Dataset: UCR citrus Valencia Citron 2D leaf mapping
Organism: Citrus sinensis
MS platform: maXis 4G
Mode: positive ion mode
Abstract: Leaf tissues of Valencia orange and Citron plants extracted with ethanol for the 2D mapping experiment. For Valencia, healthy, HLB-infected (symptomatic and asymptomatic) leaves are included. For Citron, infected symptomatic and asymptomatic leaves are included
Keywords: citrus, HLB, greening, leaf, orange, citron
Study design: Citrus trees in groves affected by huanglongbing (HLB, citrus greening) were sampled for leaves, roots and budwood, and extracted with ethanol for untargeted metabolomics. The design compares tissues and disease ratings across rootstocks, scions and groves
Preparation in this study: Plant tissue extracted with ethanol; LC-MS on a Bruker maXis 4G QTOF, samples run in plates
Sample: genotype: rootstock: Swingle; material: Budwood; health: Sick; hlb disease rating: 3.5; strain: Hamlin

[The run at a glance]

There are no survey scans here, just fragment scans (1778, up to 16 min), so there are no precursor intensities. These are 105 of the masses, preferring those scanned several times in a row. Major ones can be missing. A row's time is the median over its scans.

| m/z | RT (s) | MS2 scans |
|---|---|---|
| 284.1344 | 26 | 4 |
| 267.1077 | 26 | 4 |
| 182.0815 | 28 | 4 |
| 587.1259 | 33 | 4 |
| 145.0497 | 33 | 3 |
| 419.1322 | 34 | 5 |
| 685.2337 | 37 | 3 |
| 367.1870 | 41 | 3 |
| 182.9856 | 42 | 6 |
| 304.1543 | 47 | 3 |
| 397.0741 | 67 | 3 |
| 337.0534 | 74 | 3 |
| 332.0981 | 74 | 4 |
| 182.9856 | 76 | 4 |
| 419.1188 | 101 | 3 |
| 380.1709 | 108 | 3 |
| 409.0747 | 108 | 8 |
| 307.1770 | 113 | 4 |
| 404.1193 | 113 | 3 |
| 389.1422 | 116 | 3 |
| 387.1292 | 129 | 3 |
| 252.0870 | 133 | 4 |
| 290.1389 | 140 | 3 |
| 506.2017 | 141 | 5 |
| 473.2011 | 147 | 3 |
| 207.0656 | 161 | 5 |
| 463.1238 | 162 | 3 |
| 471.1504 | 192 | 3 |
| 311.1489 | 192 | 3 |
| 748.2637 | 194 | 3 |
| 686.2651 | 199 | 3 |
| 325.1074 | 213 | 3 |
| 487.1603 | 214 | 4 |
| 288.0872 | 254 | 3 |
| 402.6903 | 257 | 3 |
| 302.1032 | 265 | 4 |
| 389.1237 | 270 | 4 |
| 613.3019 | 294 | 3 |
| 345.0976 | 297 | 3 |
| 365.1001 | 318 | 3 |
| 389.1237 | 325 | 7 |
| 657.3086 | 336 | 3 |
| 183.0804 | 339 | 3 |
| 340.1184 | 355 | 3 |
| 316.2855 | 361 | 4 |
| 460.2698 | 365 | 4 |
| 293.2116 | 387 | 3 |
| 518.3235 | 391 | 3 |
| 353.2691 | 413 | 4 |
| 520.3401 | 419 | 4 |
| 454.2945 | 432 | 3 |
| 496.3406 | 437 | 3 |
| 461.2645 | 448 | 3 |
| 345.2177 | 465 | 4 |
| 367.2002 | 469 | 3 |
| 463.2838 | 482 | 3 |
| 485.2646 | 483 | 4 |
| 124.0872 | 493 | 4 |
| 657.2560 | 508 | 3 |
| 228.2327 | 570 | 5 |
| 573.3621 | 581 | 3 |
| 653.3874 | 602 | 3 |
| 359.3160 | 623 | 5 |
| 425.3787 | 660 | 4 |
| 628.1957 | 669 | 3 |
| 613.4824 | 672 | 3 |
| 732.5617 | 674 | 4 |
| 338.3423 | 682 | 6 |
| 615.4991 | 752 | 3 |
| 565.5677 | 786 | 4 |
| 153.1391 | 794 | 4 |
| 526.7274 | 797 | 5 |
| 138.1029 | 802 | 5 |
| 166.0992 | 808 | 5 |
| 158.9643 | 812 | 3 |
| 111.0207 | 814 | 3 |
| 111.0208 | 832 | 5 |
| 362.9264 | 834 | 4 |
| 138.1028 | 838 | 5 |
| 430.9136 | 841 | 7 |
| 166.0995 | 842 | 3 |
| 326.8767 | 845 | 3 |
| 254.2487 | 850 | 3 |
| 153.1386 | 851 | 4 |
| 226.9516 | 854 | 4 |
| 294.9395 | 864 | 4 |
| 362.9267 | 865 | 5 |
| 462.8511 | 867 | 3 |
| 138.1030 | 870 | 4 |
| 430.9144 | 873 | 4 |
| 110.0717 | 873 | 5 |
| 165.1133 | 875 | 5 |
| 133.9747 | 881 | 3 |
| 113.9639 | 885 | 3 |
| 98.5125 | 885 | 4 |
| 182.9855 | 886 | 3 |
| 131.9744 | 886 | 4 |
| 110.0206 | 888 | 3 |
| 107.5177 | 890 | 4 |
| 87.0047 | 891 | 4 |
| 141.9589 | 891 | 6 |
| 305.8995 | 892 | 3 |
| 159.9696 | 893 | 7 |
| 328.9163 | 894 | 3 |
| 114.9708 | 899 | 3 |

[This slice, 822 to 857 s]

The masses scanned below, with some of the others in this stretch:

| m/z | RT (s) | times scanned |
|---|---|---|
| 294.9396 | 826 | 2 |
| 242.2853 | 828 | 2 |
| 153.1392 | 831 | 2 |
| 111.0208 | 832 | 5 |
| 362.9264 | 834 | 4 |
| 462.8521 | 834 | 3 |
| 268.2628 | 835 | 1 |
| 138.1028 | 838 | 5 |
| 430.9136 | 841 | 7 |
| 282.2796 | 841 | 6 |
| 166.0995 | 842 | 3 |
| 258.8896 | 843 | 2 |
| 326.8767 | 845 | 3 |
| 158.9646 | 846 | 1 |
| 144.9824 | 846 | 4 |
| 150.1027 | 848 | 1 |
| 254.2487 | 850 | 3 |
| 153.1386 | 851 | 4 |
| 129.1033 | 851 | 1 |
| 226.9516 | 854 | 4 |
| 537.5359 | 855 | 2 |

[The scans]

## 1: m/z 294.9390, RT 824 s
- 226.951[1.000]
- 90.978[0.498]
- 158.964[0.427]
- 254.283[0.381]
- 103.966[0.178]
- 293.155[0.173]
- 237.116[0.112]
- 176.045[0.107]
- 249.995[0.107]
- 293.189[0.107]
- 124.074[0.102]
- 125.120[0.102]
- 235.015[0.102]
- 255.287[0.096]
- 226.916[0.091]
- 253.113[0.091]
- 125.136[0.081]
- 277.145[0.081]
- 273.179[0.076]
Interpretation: Likely salt cluster ion. This scan alone may not settle the call. Estimated probability 0.94.

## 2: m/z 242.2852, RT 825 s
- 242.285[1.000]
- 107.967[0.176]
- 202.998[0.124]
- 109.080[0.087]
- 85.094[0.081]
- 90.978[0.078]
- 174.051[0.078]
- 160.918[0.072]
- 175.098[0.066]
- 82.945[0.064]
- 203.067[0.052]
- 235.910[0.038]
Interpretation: Best ion formula, uncertain: C16H36N+. This scan alone may not settle the call.

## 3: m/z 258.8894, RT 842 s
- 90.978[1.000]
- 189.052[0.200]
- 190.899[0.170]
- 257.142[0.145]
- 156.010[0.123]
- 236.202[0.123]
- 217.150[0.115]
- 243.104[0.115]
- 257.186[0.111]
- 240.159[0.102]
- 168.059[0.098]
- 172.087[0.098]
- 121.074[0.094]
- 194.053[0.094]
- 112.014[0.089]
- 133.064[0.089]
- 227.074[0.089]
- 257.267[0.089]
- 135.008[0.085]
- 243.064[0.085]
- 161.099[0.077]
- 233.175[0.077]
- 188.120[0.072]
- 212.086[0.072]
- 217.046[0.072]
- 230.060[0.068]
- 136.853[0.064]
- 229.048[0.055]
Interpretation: Likely salt cluster ion: CH5O4Cl2Na3K+. This scan alone may not settle the call. Estimated probability 0.94.

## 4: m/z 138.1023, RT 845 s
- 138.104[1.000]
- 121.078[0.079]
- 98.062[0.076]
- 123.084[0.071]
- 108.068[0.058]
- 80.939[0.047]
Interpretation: Likely formula C7H11N3 ([M+H]+, ion C7H12N3+).

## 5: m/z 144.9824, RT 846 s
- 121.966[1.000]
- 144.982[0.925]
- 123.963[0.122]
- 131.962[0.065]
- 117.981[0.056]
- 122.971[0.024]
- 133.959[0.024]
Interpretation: Likely inorganic or metal-containing ion. Estimated probability 0.80.

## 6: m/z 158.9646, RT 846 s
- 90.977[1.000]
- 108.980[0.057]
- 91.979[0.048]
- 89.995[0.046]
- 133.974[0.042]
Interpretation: Likely salt cluster ion. This scan alone may not settle the call. Estimated probability 0.95.

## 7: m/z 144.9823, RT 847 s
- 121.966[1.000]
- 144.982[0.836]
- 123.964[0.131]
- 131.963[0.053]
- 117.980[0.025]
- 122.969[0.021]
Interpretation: Likely inorganic or metal-containing ion. Estimated probability 0.80.

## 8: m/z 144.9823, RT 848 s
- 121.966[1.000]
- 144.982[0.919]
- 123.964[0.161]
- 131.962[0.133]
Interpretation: Likely inorganic or metal-containing ion. Estimated probability 0.80.

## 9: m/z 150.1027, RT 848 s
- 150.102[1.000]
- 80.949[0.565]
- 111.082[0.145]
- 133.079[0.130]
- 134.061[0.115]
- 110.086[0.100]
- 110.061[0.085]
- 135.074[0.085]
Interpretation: Composition C8H12N3+; not identified further. This scan alone may not settle the call.

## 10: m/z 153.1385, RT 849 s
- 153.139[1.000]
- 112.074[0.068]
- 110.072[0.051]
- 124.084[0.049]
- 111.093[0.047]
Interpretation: Best ion formula, uncertain: C9H17N2+.

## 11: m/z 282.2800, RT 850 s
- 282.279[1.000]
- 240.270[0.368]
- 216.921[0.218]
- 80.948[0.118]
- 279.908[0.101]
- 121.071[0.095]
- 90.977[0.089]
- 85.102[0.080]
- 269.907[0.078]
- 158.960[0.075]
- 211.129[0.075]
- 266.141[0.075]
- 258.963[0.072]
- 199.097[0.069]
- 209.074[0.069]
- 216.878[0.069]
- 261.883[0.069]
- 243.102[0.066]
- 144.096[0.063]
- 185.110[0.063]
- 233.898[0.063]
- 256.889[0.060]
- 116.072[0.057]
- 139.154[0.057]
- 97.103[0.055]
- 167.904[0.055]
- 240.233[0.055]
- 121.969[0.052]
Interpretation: Best ion formula, uncertain: C18H36NO+.

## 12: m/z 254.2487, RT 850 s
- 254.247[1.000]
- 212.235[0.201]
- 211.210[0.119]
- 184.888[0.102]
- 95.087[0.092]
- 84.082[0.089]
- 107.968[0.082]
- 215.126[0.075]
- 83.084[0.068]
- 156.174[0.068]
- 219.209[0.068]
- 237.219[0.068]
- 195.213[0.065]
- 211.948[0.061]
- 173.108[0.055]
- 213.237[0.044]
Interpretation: Best ion formula, uncertain: C16H32NO+. This scan alone may not settle the call.

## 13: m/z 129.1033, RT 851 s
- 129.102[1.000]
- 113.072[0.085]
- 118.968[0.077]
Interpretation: Best ion formula, uncertain: C6H13N2O+. This scan alone may not settle the call.

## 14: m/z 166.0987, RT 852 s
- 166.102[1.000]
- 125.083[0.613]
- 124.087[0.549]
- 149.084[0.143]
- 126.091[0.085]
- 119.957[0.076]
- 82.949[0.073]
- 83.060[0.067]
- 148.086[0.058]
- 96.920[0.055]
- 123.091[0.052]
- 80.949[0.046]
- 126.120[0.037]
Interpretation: Losses from the precursor: C2H2O to 124.087. Candidate ion formulas, none certain: C8H12N3O+, score 0.53. The first would be C8H11N3O as [M+H]+. Assuming C8H12N3O+: fragments: 148.086 C8H10N3+, 124.087 C6H10N3+, 123.091 C7H11N2+, 83.060 C4H7N2+.

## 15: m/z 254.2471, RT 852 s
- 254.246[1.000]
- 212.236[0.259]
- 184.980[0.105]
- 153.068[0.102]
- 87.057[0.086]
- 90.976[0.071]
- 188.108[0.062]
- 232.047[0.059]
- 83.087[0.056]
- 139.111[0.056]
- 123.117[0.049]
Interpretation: Best ion formula, uncertain: C16H32NO+.

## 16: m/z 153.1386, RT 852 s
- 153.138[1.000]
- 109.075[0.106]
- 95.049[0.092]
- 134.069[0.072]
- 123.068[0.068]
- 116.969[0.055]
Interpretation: Best ion formula, uncertain: C9H17N2+.

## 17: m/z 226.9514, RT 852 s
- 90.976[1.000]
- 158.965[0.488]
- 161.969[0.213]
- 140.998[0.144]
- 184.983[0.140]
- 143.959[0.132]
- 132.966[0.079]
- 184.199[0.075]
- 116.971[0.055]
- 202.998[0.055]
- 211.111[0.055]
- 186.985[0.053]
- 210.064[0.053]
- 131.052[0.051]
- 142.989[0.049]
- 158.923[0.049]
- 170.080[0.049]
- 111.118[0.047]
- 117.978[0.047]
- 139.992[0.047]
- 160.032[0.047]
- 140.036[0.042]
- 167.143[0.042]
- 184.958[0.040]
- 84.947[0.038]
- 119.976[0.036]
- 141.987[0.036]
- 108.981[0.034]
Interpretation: Likely salt cluster ion. Estimated probability 0.80.

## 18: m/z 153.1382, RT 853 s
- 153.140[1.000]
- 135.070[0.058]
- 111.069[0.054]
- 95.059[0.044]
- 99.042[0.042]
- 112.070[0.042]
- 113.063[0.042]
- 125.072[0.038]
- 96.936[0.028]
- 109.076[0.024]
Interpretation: Best ion formula, uncertain: C9H17N2+. This scan alone may not settle the call.

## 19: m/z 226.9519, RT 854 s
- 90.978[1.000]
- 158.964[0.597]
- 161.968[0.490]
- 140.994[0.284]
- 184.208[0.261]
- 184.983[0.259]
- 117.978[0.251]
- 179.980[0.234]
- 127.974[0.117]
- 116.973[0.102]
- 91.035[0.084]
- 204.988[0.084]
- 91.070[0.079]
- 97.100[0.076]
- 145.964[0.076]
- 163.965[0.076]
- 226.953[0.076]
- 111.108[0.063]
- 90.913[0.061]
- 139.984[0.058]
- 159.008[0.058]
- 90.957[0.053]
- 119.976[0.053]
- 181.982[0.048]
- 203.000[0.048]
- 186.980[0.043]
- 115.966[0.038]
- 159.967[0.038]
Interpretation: Likely salt cluster ion. This scan alone may not settle the call. Estimated probability 0.78.

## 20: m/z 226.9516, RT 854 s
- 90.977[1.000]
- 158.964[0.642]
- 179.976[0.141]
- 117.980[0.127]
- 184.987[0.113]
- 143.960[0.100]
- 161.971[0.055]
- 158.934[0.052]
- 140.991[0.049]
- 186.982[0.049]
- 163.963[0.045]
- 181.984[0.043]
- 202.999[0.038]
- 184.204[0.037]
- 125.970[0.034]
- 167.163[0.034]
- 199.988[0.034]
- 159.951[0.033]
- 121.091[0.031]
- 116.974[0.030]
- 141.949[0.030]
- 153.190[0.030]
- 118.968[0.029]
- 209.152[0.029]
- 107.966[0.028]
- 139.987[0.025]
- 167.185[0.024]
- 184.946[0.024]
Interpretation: Likely salt cluster ion. Estimated probability 0.80.

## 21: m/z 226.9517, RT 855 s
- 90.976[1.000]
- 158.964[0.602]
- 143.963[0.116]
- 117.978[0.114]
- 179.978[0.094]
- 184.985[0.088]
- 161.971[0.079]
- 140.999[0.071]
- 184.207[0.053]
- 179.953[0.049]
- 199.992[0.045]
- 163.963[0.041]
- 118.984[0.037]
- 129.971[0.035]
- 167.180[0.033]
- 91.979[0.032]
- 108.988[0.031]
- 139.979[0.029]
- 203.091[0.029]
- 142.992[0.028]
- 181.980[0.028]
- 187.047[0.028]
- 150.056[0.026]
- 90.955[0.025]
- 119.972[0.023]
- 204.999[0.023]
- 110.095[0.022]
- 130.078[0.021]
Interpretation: Likely salt cluster ion. Estimated probability 0.80.

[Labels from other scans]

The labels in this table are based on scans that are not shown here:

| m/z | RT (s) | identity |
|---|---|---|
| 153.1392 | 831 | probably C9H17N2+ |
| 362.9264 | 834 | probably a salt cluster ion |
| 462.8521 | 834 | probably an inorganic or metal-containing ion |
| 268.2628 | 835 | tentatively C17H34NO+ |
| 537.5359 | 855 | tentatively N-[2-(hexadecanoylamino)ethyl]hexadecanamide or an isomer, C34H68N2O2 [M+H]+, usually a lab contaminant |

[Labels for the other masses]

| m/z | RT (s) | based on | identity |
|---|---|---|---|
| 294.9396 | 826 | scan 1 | probably a salt cluster ion |
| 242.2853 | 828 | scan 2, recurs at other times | tentatively C16H36N+ (perhaps background, or a peak's tail) |
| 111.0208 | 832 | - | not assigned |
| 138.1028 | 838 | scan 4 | probably C7H11N3 [M+H]+ |
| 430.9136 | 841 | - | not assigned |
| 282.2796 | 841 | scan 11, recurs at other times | tentatively C18H36NO+ (perhaps background, or a peak's tail) |
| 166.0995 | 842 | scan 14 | not assigned |
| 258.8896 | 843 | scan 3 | probably a salt cluster ion |
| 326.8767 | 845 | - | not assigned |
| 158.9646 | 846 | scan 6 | probably a salt cluster ion |
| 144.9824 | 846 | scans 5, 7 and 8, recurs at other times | probably an inorganic or metal-containing ion (perhaps background, or a peak's tail) |
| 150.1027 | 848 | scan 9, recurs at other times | probably C8H12N3+ (perhaps background, or a peak's tail) |
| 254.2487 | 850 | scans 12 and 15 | tentatively C16H32NO+ |
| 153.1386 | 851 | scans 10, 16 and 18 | tentatively C9H17N2+ |
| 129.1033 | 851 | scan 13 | tentatively C6H13N2O+ |
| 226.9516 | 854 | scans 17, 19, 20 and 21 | probably a salt cluster ion |